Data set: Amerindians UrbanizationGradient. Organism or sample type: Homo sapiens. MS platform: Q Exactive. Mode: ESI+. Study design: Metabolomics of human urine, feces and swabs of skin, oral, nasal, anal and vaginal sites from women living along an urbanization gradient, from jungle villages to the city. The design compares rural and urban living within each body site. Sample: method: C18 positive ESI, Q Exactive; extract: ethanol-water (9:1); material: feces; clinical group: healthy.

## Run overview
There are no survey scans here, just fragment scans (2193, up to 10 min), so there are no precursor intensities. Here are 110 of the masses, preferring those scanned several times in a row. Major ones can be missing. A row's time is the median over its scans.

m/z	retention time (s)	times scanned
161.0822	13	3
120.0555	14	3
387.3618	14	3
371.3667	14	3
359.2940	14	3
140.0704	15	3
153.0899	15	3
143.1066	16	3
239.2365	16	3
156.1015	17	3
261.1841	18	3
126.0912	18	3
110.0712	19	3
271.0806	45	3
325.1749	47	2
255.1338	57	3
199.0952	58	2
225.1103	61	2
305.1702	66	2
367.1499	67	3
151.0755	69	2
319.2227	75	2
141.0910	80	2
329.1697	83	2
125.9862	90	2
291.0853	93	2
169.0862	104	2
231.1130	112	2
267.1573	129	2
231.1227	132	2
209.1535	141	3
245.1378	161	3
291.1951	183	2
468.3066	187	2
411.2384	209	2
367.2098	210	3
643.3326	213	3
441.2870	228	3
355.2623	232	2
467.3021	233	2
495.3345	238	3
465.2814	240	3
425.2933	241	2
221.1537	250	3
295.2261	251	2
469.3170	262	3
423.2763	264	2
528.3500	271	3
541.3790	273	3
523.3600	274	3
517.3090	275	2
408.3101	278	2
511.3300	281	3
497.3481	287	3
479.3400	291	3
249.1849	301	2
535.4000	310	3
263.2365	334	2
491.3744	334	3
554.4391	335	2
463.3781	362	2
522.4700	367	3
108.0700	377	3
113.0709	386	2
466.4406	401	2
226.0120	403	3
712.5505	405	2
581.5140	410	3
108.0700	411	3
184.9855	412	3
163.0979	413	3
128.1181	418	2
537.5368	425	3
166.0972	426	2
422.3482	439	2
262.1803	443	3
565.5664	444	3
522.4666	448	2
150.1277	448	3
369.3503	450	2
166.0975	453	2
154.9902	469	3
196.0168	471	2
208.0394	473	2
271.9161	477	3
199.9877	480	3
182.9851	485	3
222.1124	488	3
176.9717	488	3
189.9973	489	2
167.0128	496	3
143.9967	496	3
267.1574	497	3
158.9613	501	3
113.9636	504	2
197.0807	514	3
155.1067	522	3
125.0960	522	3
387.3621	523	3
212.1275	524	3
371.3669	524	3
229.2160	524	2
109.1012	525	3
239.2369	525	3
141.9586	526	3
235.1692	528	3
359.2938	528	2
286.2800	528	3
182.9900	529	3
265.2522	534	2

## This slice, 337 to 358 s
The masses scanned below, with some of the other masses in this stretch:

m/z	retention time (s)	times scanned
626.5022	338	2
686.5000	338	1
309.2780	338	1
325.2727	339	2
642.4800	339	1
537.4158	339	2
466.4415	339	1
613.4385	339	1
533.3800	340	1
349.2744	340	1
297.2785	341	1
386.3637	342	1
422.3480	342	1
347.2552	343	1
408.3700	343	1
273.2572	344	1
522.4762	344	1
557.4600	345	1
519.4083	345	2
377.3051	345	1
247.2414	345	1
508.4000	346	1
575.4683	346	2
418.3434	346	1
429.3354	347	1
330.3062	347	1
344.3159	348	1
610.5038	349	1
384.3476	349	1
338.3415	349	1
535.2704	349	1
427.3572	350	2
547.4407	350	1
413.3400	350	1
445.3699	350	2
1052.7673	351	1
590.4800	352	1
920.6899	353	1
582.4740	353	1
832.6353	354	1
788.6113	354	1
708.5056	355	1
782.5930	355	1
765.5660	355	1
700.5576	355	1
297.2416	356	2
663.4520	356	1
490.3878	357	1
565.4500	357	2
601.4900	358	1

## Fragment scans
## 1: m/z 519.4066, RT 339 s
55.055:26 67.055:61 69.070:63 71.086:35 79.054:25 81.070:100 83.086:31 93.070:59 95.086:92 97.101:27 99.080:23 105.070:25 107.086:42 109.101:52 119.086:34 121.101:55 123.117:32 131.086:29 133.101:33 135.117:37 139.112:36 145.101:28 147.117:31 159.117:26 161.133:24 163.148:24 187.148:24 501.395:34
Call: Tentative composition C32H55O5+. This scan alone may not settle the call. Confidence 0.70.
Assigned peaks: m/z 501.395 C32H53O4+ (H2O lost); m/z 187.148 C14H19+; m/z 163.148 C12H19+; m/z 161.133 C12H17+; m/z 159.117 C12H15+; m/z 147.117 C11H15+; m/z 145.101 C11H13+; m/z 139.112 C9H15O+; m/z 131.086 C10H11+; m/z 123.117 C9H15+; m/z 119.086 C9H11+; m/z 109.101 C8H13+; m/z 107.086 C8H11+; m/z 105.070 C8H9+; m/z 99.080 C6H11O+; m/z 97.101 C7H13+; m/z 95.086 C7H11+; m/z 93.070 C7H9+; m/z 83.086 C6H11+; m/z 81.070 C6H9+; m/z 79.054 C6H7+; m/z 71.086 C5H11+; m/z 69.070 C5H9+; m/z 67.055 C5H7+; m/z 55.055 C4H7+

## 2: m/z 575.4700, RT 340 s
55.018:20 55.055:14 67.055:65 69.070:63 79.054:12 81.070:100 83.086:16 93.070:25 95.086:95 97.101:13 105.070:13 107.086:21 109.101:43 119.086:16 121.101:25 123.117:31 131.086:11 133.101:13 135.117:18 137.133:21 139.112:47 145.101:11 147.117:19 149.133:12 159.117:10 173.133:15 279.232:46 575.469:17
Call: Tentative composition C36H63O5+.
Assigned peaks: m/z 575.469 C36H63O5+ precursor; m/z 279.232 C18H31O2+; m/z 173.133 C13H17+; m/z 159.117 C12H15+; m/z 149.133 C11H17+; m/z 147.117 C11H15+; m/z 145.101 C11H13+; m/z 139.112 C9H15O+; m/z 137.133 C10H17+; m/z 131.086 C10H11+; m/z 123.117 C9H15+; m/z 119.086 C9H11+; m/z 109.101 C8H13+; m/z 107.086 C8H11+; m/z 105.070 C8H9+; m/z 97.101 C7H13+; m/z 95.086 C7H11+; m/z 93.070 C7H9+; m/z 83.086 C6H11+; m/z 81.070 C6H9+; m/z 79.054 C6H7+; m/z 69.070 C5H9+; m/z 67.055 C5H7+; m/z 55.055 C4H7+; m/z 55.018 C3H3O+

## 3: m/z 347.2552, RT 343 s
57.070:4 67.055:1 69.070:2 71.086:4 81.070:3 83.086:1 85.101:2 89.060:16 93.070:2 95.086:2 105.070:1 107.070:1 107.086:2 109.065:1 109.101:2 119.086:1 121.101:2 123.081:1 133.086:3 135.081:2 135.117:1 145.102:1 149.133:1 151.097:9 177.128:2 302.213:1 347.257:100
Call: Tentative composition C20H36NaO3+. This ion alone may not settle the call. Confidence 0.90.
Assigned peaks: m/z 347.257 C20H36NaO3+ precursor; m/z 177.128 C12H17O+; m/z 149.133 C11H17+ (C9H19NaO3 lost); m/z 145.102 C11H13+; m/z 135.081 C9H11O+; m/z 123.081 C8H11O+; m/z 119.086 C9H11+; m/z 109.101 C8H13+; m/z 109.065 C7H9O+; m/z 107.086 C8H11+; m/z 107.070 C4H11O3+; m/z 105.070 C8H9+; m/z 95.086 C7H11+; m/z 93.070 C7H9+; m/z 85.101 C6H13+; m/z 83.086 C6H11+; m/z 81.070 C6H9+; m/z 71.086 C5H11+; m/z 69.070 C5H9+; m/z 67.055 C5H7+; m/z 57.070 C4H9+

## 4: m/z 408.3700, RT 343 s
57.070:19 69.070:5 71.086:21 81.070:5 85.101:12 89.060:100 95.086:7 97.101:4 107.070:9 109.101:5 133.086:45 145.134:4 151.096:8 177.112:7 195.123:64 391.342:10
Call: [M+NH4]+ of C22H46O5; a weak lead is 2-[2-[2-(2-tetradecoxyethoxy)ethoxy]ethoxy]ethanol, CCCCCCCCCCCCCCOCCOCCOCCOCCO or something close to it. Confidence 0.61. Class: Organooxygen compounds.
Assigned peaks: m/z 391.342 C22H47O5+ (NH3 lost); m/z 195.123 C8H19O5+; m/z 151.096 C6H15O4+; m/z 109.101 C8H13+; m/z 107.070 C4H11O3+; m/z 97.101 C7H13+; m/z 95.086 C7H11+; m/z 85.101 C6H13+; m/z 81.070 C6H9+; m/z 71.086 C5H11+; m/z 69.070 C5H9+; m/z 57.070 C4H9+

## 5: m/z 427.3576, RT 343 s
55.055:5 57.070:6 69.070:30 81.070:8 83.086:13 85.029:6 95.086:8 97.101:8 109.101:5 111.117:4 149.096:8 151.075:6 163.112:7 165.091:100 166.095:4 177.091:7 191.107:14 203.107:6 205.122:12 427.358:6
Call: [M+H]+ of C29H46O2; a weak lead is CC(C)=CCCC(C)=CCCC(C)CCCC1(C)CCc2c(C)c(O)c(C)c(C)c2O1 or something close to it. Confidence 0.51. Class: Prenol lipids.
Ranked candidates for C29H46O2 [M+H]+: 0.48 CC(C)=CCCC(C)=CCCC(C)CCCC1(C)CCc2c(C)c(O)c(C)c(C)c2O1; 0.52 something else
Assigned peaks: m/z 427.358 C29H47O2+ precursor; m/z 205.122 C13H17O2+; m/z 203.107 C13H15O2+; m/z 191.107 C12H15O2+; m/z 177.091 C11H13O2+; m/z 165.091 C10H13O2+; m/z 163.112 C11H15O+; m/z 151.075 C9H11O2+; m/z 149.096 C10H13O+; m/z 111.117 C8H15+; m/z 109.101 C8H13+; m/z 97.101 C7H13+; m/z 95.086 C7H11+; m/z 85.029 C4H5O2+; m/z 83.086 C6H11+; m/z 81.070 C6H9+; m/z 69.070 C5H9+; m/z 57.070 C4H9+; m/z 55.055 C4H7+

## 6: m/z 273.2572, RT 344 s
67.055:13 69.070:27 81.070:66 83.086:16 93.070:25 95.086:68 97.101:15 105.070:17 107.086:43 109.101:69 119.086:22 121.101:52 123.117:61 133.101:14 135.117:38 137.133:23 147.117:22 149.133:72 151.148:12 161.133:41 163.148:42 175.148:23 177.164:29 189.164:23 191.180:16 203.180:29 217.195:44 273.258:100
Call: Composition C20H33+; not identified further. Confidence 1.00.
Assigned peaks: m/z 273.258 C20H33+ precursor; m/z 217.195 C16H25+ (C4H8 lost); m/z 203.180 C15H23+ (C5H10 lost); m/z 191.180 C14H23+ (C6H10 lost); m/z 189.164 C14H21+ (C6H12 lost); m/z 177.164 C13H21+ (C7H12 lost); m/z 175.148 C13H19+ (C7H14 lost); m/z 163.148 C12H19+ (C8H14 lost); m/z 161.133 C12H17+ (C8H16 lost); m/z 151.148 C11H19+ (C9H14 lost); m/z 149.133 C11H17+ (C9H16 lost); m/z 147.117 C11H15+ (C9H18 lost); m/z 137.133 C10H17+ (C10H16 lost); m/z 123.117 C9H15+ (C11H18 lost); m/z 119.086 C9H11+ (C11H22 lost); m/z 109.101 C8H13+ (C12H20 lost); m/z 107.086 C8H11+ (C12H22 lost); m/z 105.070 C8H9+ (C12H24 lost); m/z 97.101 C7H13+ (C13H20 lost); m/z 95.086 C7H11+ (C13H22 lost); m/z 93.070 C7H9+ (C13H24 lost); m/z 83.086 C6H11+ (C14H22 lost); m/z 81.070 C6H9+ (C14H24 lost); m/z 69.070 C5H9+; m/z 67.055 C5H7+

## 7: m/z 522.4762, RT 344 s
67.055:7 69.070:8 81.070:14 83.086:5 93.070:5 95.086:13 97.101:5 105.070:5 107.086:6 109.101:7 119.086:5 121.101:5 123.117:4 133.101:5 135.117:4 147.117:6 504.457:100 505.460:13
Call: Low-mass fragments fit 147.117 C11H15+, 119.086 C9H11+, 109.101 C8H13+, 107.086 C8H11+, 95.086 C7H11+, 83.086 C6H11+, 81.070 C6H9+, 69.070 C5H9+, 67.055 C5H7+. No formula scored well. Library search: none.

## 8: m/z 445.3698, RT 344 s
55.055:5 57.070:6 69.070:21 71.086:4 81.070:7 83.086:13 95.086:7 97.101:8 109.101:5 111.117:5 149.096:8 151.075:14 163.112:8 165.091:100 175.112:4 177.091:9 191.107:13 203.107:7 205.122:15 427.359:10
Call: Composition C29H49O3+; not identified further. Confidence 0.95. Class: Prenol lipids. This scan alone may not settle the call.
Ranked candidates for C29H48O3 [M+H]+: 0.08 Cc1c(C)c2c(c(C)c1O)CC(=O)C(C)(CCCC(C)CCCC(C)CCCC(C)C)O2; 0.06 Cc1c(C)c2c(c(C)c1O)CCC(C)(CCCC(C)CCCC(C)CCCC1(C)CO1)O2 (in silico); 0.03 Cc1c(C)c2c(c(C)c1O)CCC(C)(CCCC(C)CCCC(C)CCC1OC1(C)C)O2 (in silico); 0.83 something else
Assigned peaks: m/z 427.359 C29H47O2+ (H2O lost); m/z 205.122 C13H17O2+; m/z 203.107 C13H15O2+; m/z 191.107 C12H15O2+; m/z 177.091 C11H13O2+; m/z 175.112 C12H15O+; m/z 165.091 C10H13O2+; m/z 163.112 C11H15O+; m/z 151.075 C9H11O2+; m/z 149.096 C10H13O+; m/z 111.117 C8H15+; m/z 109.101 C8H13+; m/z 97.101 C7H13+; m/z 95.086 C7H11+; m/z 83.086 C6H11+; m/z 81.070 C6H9+; m/z 71.086 C5H11+; m/z 69.070 C5H9+; m/z 57.070 C4H9+; m/z 55.055 C4H7+

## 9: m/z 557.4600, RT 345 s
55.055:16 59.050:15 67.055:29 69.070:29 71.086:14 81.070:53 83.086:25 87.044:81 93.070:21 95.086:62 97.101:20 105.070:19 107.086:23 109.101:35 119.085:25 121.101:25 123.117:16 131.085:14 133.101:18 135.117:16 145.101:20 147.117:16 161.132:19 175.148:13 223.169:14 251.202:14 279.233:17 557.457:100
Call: Tentative composition C36H61O4+. This scan alone may not settle the call. Confidence 0.53.
Assigned peaks: m/z 557.457 C36H61O4+ precursor; m/z 279.233 C18H31O2+; m/z 251.202 C16H27O2+; m/z 223.169 C14H23O2+; m/z 175.148 C13H19+; m/z 161.132 C12H17+; m/z 147.117 C11H15+; m/z 145.101 C11H13+; m/z 131.085 C10H11+; m/z 123.117 C9H15+; m/z 119.085 C9H11+; m/z 109.101 C8H13+; m/z 107.086 C8H11+; m/z 105.070 C8H9+; m/z 97.101 C7H13+; m/z 95.086 C7H11+; m/z 93.070 C7H9+; m/z 87.044 C4H7O2+; m/z 83.086 C6H11+; m/z 81.070 C6H9+; m/z 71.086 C5H11+; m/z 69.070 C5H9+; m/z 67.055 C5H7+; m/z 59.050 C3H7O+; m/z 55.055 C4H7+

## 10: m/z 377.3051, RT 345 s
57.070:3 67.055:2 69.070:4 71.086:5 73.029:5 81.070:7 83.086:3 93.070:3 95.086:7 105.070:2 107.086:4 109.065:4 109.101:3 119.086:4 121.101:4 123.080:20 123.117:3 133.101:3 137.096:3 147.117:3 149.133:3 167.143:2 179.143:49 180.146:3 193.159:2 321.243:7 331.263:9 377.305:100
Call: Ion C24H41O3+, likely [M+H]+ of C24H40O3; structure open. Confidence 0.76.
Ranked candidates for C24H40O3 [M+H]+: 0.14 CCCCCc1oc(C=CCCCCCCCCCCC(=O)O)c(C)c1C (in silico); 0.86 something else
Assigned peaks: m/z 377.305 C24H41O3+ precursor; m/z 331.263 C22H35O2+ (C2H6O lost); m/z 321.243 C20H33O3+ (C4H8 lost); m/z 193.159 C13H21O+ (C11H20O2 lost); m/z 179.143 C12H19O+ (C12H22O2 lost); m/z 167.143 C11H19O+; m/z 149.133 C11H17+; m/z 147.117 C11H15+; m/z 137.096 C9H13O+; m/z 123.117 C9H15+; m/z 123.080 C8H11O+; m/z 119.086 C9H11+; m/z 109.101 C8H13+; m/z 109.065 C7H9O+; m/z 107.086 C8H11+; m/z 105.070 C8H9+; m/z 95.086 C7H11+; m/z 93.070 C7H9+; m/z 83.086 C6H11+; m/z 81.070 C6H9+; m/z 73.029 C3H5O2+; m/z 71.086 C5H11+; m/z 69.070 C5H9+; m/z 67.055 C5H7+; m/z 57.070 C4H9+

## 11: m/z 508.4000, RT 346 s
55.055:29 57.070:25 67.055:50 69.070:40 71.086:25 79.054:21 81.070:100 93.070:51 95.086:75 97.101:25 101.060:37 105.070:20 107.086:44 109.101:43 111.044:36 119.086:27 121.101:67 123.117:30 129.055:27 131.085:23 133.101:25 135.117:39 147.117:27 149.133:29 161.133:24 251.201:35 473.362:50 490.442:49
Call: Ion C30H54NO5+, likely [M+NH4]+ of C30H50O5; structure open. Confidence 0.92.
Assigned peaks: m/z 473.362 C30H49O4+ (H2O + NH3 lost); m/z 251.201 C16H27O2+; m/z 161.133 C12H17+; m/z 149.133 C11H17+; m/z 147.117 C11H15+; m/z 131.085 C10H11+; m/z 129.055 C6H9O3+; m/z 123.117 C9H15+; m/z 119.086 C9H11+; m/z 111.044 C6H7O2+; m/z 109.101 C8H13+; m/z 107.086 C8H11+; m/z 105.070 C8H9+; m/z 101.060 C5H9O2+; m/z 97.101 C7H13+; m/z 95.086 C7H11+; m/z 93.070 C7H9+; m/z 81.070 C6H9+; m/z 79.054 C6H7+; m/z 71.086 C5H11+; m/z 69.070 C5H9+; m/z 67.055 C5H7+; m/z 57.070 C4H9+; m/z 55.055 C4H7+

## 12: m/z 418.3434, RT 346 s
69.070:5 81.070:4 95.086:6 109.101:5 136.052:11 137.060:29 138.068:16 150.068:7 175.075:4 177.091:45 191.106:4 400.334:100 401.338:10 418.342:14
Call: Neutral losses: H2O to 400.334. Tentative formulas, best first: C25H44N3O2+, score 0.86; C23H49NO3P+, score 0.12. Top candidate: [M+H]+ of C25H43N3O2. Assuming C25H44N3O2+: fragments: 400.334 C25H42N3O+, 191.106 C12H15O2+, 177.091 C11H13O2+, 175.075 C11H11O2+, 137.060 C8H9O2+, 109.101 C8H13+, 95.086 C7H11+, 81.070 C6H9+, 69.070 C5H9+. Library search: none.

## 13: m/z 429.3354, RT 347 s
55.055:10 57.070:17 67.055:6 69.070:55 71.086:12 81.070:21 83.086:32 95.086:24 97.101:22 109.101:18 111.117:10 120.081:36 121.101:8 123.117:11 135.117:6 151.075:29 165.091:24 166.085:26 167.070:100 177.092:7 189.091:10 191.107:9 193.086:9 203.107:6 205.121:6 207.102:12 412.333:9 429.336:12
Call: Low-mass fragments fit 123.117 C9H15+, 120.081 C8H10N+, 111.117 C8H15+, 109.101 C8H13+, 97.101 C7H13+, 95.086 C7H11+, 83.086 C6H11+, 81.070 C6H9+, 71.086 C5H11+, 69.070 C5H9+, 67.055 C5H7+, 57.070 C4H9+, 55.055 C4H7+. Possible markers: 120.081 (phenylalanine immonium). No formula scored well. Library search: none.

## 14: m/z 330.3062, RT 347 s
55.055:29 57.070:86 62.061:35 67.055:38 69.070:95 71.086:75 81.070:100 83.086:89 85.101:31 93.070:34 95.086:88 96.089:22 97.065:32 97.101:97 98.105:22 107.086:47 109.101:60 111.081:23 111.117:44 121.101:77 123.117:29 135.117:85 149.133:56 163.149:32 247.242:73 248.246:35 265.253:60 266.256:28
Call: Low-mass fragments fit 123.117 C9H15+, 111.117 C8H15+, 109.101 C8H13+, 107.086 C8H11+, 97.101 C7H13+, 95.086 C7H11+, 93.070 C7H9+, 85.101 C6H13+, 83.086 C6H11+, 81.070 C6H9+, 71.086 C5H11+, 69.070 C5H9+, 67.055 C5H7+, 62.061 C2H8NO+, 57.070 C4H9+, 55.055 C4H7+. No formula scored well. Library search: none.

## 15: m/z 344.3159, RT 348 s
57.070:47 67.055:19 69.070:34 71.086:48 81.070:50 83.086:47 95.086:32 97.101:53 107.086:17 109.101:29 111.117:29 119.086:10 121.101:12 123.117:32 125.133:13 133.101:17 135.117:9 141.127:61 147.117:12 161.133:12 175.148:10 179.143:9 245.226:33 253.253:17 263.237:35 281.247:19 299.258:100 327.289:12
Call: Composition C20H42NO3+; not identified further. Confidence 1.00.
Assigned peaks: m/z 327.289 C20H39O3+ (NH3 lost); m/z 299.258 C18H35O3+ (C2H7N lost); m/z 281.247 C18H33O2+; m/z 263.237 C18H31O+; m/z 253.253 C17H33O+ (C3H9NO2 lost); m/z 245.226 C18H29+; m/z 179.143 C12H19O+; m/z 175.148 C13H19+; m/z 161.133 C12H17+; m/z 147.117 C11H15+; m/z 141.127 C9H17O+; m/z 125.133 C9H17+; m/z 123.117 C9H15+; m/z 119.086 C9H11+; m/z 111.117 C8H15+; m/z 109.101 C8H13+; m/z 107.086 C8H11+; m/z 97.101 C7H13+; m/z 95.086 C7H11+; m/z 83.086 C6H11+; m/z 81.070 C6H9+; m/z 71.086 C5H11+; m/z 69.070 C5H9+; m/z 67.055 C5H7+; m/z 57.070 C4H9+

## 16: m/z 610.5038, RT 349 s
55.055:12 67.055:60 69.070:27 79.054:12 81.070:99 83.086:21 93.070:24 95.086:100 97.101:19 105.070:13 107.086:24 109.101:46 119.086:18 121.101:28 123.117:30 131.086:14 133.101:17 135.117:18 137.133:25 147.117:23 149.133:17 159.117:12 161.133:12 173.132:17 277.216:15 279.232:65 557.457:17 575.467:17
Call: Tentatively the lipid FA 36:4;O4 (C36H64O6, [M+NH4]+). Confidence 0.52.
Assigned peaks: m/z 575.467 C36H63O5+ (H2O + NH3 lost); m/z 557.457 C36H61O4+ (2 H2O + NH3 lost); m/z 279.232 C18H31O2+; m/z 277.216 C18H29O2+; m/z 173.132 C13H17+; m/z 161.133 C12H17+; m/z 159.117 C12H15+; m/z 149.133 C11H17+; m/z 147.117 C11H15+; m/z 137.133 C10H17+; m/z 131.086 C10H11+; m/z 123.117 C9H15+; m/z 119.086 C9H11+; m/z 109.101 C8H13+; m/z 107.086 C8H11+; m/z 105.070 C8H9+; m/z 97.101 C7H13+; m/z 95.086 C7H11+; m/z 93.070 C7H9+; m/z 83.086 C6H11+; m/z 81.070 C6H9+; m/z 79.054 C6H7+; m/z 69.070 C5H9+; m/z 67.055 C5H7+; m/z 55.055 C4H7+

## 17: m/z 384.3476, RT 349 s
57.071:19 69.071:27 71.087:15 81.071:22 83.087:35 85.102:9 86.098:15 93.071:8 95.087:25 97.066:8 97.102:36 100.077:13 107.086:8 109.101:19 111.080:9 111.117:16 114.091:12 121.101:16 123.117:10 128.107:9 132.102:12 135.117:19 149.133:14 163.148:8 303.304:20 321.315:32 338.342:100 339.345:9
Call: Ion C23H46NO3+, likely [M+H]+ of C23H45NO3; structure open. Confidence 0.95.
Ranked candidates for C23H45NO3 [M+H]+: 0.14 23-amino-23-oxotricosanoic acid, NC(=O)CCCCCCCCCCCCCCCCCCCCCC(=O)O; 0.86 something else
Assigned peaks: m/z 338.342 C22H44NO+ (CH2O2 lost); m/z 321.315 C22H41O+ (CH5NO2 lost); m/z 303.304 C22H39+; m/z 163.148 C12H19+; m/z 149.133 C11H17+; m/z 132.102 C6H14NO2+; m/z 128.107 C7H14NO+; m/z 123.117 C9H15+; m/z 114.091 C6H12NO+; m/z 111.117 C8H15+; m/z 111.080 C7H11O+; m/z 109.101 C8H13+; m/z 107.086 C8H11+; m/z 100.077 C5H10NO+; m/z 95.087 C7H11+

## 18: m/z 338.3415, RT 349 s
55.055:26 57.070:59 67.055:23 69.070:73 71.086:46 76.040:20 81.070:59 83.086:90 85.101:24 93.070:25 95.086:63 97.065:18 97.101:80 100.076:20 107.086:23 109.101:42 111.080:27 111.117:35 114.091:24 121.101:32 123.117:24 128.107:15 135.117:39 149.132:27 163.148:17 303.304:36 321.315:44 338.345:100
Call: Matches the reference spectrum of FA 22:1 amide: C22H43NO, ion [M+H]+. Double-bond position and branching are not determined. Compound class: fatty acid amide.
Assigned peaks: m/z 338.345 C22H44NO+ precursor; m/z 321.315 C22H41O+ (NH3 lost); m/z 303.304 C22H39+ (H2O + NH3 lost); m/z 163.148 C12H19+; m/z 149.132 C11H17+; m/z 128.107 C7H14NO+; m/z 123.117 C9H15+; m/z 114.091 C6H12NO+; m/z 111.117 C8H15+; m/z 111.080 C7H11O+; m/z 109.101 C8H13+; m/z 107.086 C8H11+; m/z 100.076 C5H10NO+; m/z 97.101 C7H13+; m/z 97.065 C6H9O+; m/z 95.086 C7H11+; m/z 93.070 C7H9+; m/z 85.101 C6H13+; m/z 83.086 C6H11+; m/z 81.070 C6H9+; m/z 71.086 C5H11+; m/z 69.070 C5H9+; m/z 67.055 C5H7+; m/z 57.070 C4H9+; m/z 55.055 C4H7+

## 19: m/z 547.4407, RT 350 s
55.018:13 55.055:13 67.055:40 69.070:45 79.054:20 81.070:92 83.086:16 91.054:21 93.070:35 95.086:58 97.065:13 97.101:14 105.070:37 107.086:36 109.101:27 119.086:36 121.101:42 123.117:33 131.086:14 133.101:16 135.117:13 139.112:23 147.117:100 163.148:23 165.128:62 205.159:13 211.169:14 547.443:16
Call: Low-mass fragments fit 163.148 C12H19+, 147.117 C11H15+, 131.086 C10H11+, 123.117 C9H15+, 119.086 C9H11+, 109.101 C8H13+, 107.086 C8H11+, 105.070 C8H9+, 97.101 C7H13+, 95.086 C7H11+, 93.070 C7H9+, 91.054 C7H7+, 83.086 C6H11+, 81.070 C6H9+, 79.054 C6H7+, 69.070 C5H9+, 67.055 C5H7+, 55.055 C4H7+, 55.018 C3H3O+. Possible markers: 91.054 (benzyl or tropylium). No formula scored well. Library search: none.

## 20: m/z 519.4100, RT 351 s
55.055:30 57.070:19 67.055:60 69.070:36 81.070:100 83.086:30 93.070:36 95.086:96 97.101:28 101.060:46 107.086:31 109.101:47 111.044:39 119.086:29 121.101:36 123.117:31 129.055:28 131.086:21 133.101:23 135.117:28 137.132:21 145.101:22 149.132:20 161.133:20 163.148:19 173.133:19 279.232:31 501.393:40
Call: Low-mass fragments fit 173.133 C13H17+, 163.148 C12H19+, 161.133 C12H17+, 149.132 C11H17+, 145.101 C11H13+, 137.132 C10H17+, 131.086 C10H11+, 123.117 C9H15+, 119.086 C9H11+, 109.101 C8H13+, 107.086 C8H11+, 97.101 C7H13+, 95.086 C7H11+, 93.070 C7H9+, 83.086 C6H11+, 81.070 C6H9+, 69.070 C5H9+, 67.055 C5H7+, 57.070 C4H9+, 55.055 C4H7+. Tentative formulas, best first: C26H55N4O6+, score 0.12. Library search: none.

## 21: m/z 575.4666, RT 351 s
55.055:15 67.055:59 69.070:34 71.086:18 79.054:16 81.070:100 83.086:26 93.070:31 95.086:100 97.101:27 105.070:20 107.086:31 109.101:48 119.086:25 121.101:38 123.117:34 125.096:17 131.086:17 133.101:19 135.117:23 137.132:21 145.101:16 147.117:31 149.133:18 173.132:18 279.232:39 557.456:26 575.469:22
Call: Elutes with scan 16, and the two masses fit one molecule, C36H64O6, as [M+NH4]+ there and [M+H-H2O]+ here. So this ion is probably C36H63O5+.
Assigned peaks: m/z 575.469 C36H63O5+ precursor; m/z 557.456 C36H61O4+ (H2O lost); m/z 279.232 C18H31O2+; m/z 173.132 C13H17+; m/z 149.133 C11H17+; m/z 147.117 C11H15+; m/z 145.101 C11H13+; m/z 137.132 C10H17+; m/z 131.086 C10H11+; m/z 125.096 C8H13O+; m/z 123.117 C9H15+; m/z 119.086 C9H11+; m/z 109.101 C8H13+; m/z 107.086 C8H11+; m/z 105.070 C8H9+; m/z 97.101 C7H13+; m/z 95.086 C7H11+; m/z 93.070 C7H9+; m/z 83.086 C6H11+; m/z 81.070 C6H9+; m/z 79.054 C6H7+; m/z 71.086 C5H11+; m/z 69.070 C5H9+; m/z 67.055 C5H7+; m/z 55.055 C4H7+

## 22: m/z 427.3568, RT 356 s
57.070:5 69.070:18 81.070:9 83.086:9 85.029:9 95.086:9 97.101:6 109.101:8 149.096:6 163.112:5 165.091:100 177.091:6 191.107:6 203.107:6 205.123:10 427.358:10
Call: Composition C29H47O2+; not identified further. Confidence 0.99. Class: Prenol lipids.
Assigned peaks: m/z 427.358 C29H47O2+ precursor; m/z 205.123 C13H17O2+; m/z 203.107 C13H15O2+; m/z 191.107 C12H15O2+; m/z 177.091 C11H13O2+; m/z 165.091 C10H13O2+; m/z 163.112 C11H15O+; m/z 149.096 C10H13O+; m/z 109.101 C8H13+; m/z 97.101 C7H13+; m/z 95.086 C7H11+; m/z 85.029 C4H5O2+; m/z 83.086 C6H11+; m/z 81.070 C6H9+; m/z 69.070 C5H9+; m/z 57.070 C4H9+

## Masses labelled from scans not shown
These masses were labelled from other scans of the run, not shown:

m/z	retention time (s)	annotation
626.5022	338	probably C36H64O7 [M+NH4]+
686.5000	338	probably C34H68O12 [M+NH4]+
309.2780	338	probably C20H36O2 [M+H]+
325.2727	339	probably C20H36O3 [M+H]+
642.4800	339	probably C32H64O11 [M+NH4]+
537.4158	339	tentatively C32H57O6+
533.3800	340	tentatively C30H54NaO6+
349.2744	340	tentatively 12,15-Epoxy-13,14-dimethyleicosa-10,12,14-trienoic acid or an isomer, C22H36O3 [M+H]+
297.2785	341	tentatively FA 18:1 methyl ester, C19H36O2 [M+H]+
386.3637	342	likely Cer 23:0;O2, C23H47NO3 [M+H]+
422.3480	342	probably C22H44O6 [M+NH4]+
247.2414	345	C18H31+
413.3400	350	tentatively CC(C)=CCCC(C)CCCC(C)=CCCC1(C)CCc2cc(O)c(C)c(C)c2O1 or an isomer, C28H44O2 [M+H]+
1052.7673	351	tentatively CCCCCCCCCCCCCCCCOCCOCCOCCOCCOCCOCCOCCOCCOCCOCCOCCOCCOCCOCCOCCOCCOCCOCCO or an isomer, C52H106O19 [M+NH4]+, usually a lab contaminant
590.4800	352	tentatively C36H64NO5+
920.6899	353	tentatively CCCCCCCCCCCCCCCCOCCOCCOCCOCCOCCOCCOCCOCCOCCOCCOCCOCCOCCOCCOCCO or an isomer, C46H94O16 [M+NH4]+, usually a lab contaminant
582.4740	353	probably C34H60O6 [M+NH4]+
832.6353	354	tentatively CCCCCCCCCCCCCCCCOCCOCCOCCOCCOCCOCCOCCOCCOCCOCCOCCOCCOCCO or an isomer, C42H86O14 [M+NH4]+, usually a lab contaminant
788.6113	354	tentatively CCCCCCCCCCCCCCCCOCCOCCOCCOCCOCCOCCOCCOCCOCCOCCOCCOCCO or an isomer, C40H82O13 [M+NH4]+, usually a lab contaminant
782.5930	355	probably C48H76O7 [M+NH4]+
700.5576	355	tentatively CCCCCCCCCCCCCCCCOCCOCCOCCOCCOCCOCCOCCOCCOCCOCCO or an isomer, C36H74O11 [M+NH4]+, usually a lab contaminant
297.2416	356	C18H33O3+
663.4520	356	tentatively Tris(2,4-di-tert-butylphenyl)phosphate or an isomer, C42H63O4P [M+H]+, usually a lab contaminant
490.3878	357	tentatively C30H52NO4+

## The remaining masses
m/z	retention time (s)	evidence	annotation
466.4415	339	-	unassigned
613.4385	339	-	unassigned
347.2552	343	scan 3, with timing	probably [M+Na]+ of the molecule that gives 325.2727 (C20H36O3)
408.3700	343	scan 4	tentatively 2-[2-[2-(2-tetradecoxyethoxy)ethoxy]ethoxy]ethanol or an isomer, C22H46O5 [M+NH4]+, usually a lab contaminant
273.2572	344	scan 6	C20H33+
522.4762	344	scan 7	unassigned
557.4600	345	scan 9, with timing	probably [M+H-2H2O]+ of the molecule that gives 610.5038 (tentatively FA 36:4;O4)
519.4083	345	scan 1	tentatively C32H55O5+
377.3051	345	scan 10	probably C24H40O3 [M+H]+
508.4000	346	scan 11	probably C30H50O5 [M+NH4]+
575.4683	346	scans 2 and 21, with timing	probably [M+H-H2O]+ of the molecule that gives 610.5038 (tentatively FA 36:4;O4)
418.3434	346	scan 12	unassigned
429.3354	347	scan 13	unassigned
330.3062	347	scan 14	unassigned
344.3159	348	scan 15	C20H42NO3+
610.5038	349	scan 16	tentatively FA 36:4;O4, C36H64O6 [M+NH4]+
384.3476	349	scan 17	probably C23H45NO3 [M+H]+
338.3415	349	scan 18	putatively FA 22:1 amide, C22H43NO [M+H]+, usually a lab contaminant
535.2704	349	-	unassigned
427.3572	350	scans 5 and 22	tentatively CC(C)=CCCC(C)=CCCC(C)CCCC1(C)CCc2c(C)c(O)c(C)c(C)c2O1 or an isomer, C29H46O2 [M+H]+
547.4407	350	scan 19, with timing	probably [M+H-H2O]+ of the molecule that gives 582.4740 (C34H60O6)
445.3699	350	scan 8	probably C29H49O3+
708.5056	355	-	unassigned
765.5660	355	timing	probably [M+H]+ of the molecule that gives 782.5930 (C48H76O7)
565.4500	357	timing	probably [M+H]+ of the molecule that gives 582.4740 (C34H60O6)
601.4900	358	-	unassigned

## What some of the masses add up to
- At 339 s, 2 masses probably come from one molecule, C20H36O3: 325.2727 [M+H]+ and 347.2552 [M+Na]+.
- At 349 s, 3 masses probably come from one molecule, tentatively FA 36:4;O4 (C36H64O6): 610.5038 [M+NH4]+, 575.4683 [M+H-H2O]+ and 557.4600 [M+H-2H2O]+.
- At 353 s, 3 masses probably come from one molecule, C34H60O6: 582.4740 [M+NH4]+, 565.4500 [M+H]+ and 547.4407 [M+H-H2O]+.
- At 355 s, 2 masses probably come from one molecule, C48H76O7: 782.5930 [M+NH4]+ and 765.5660 [M+H]+.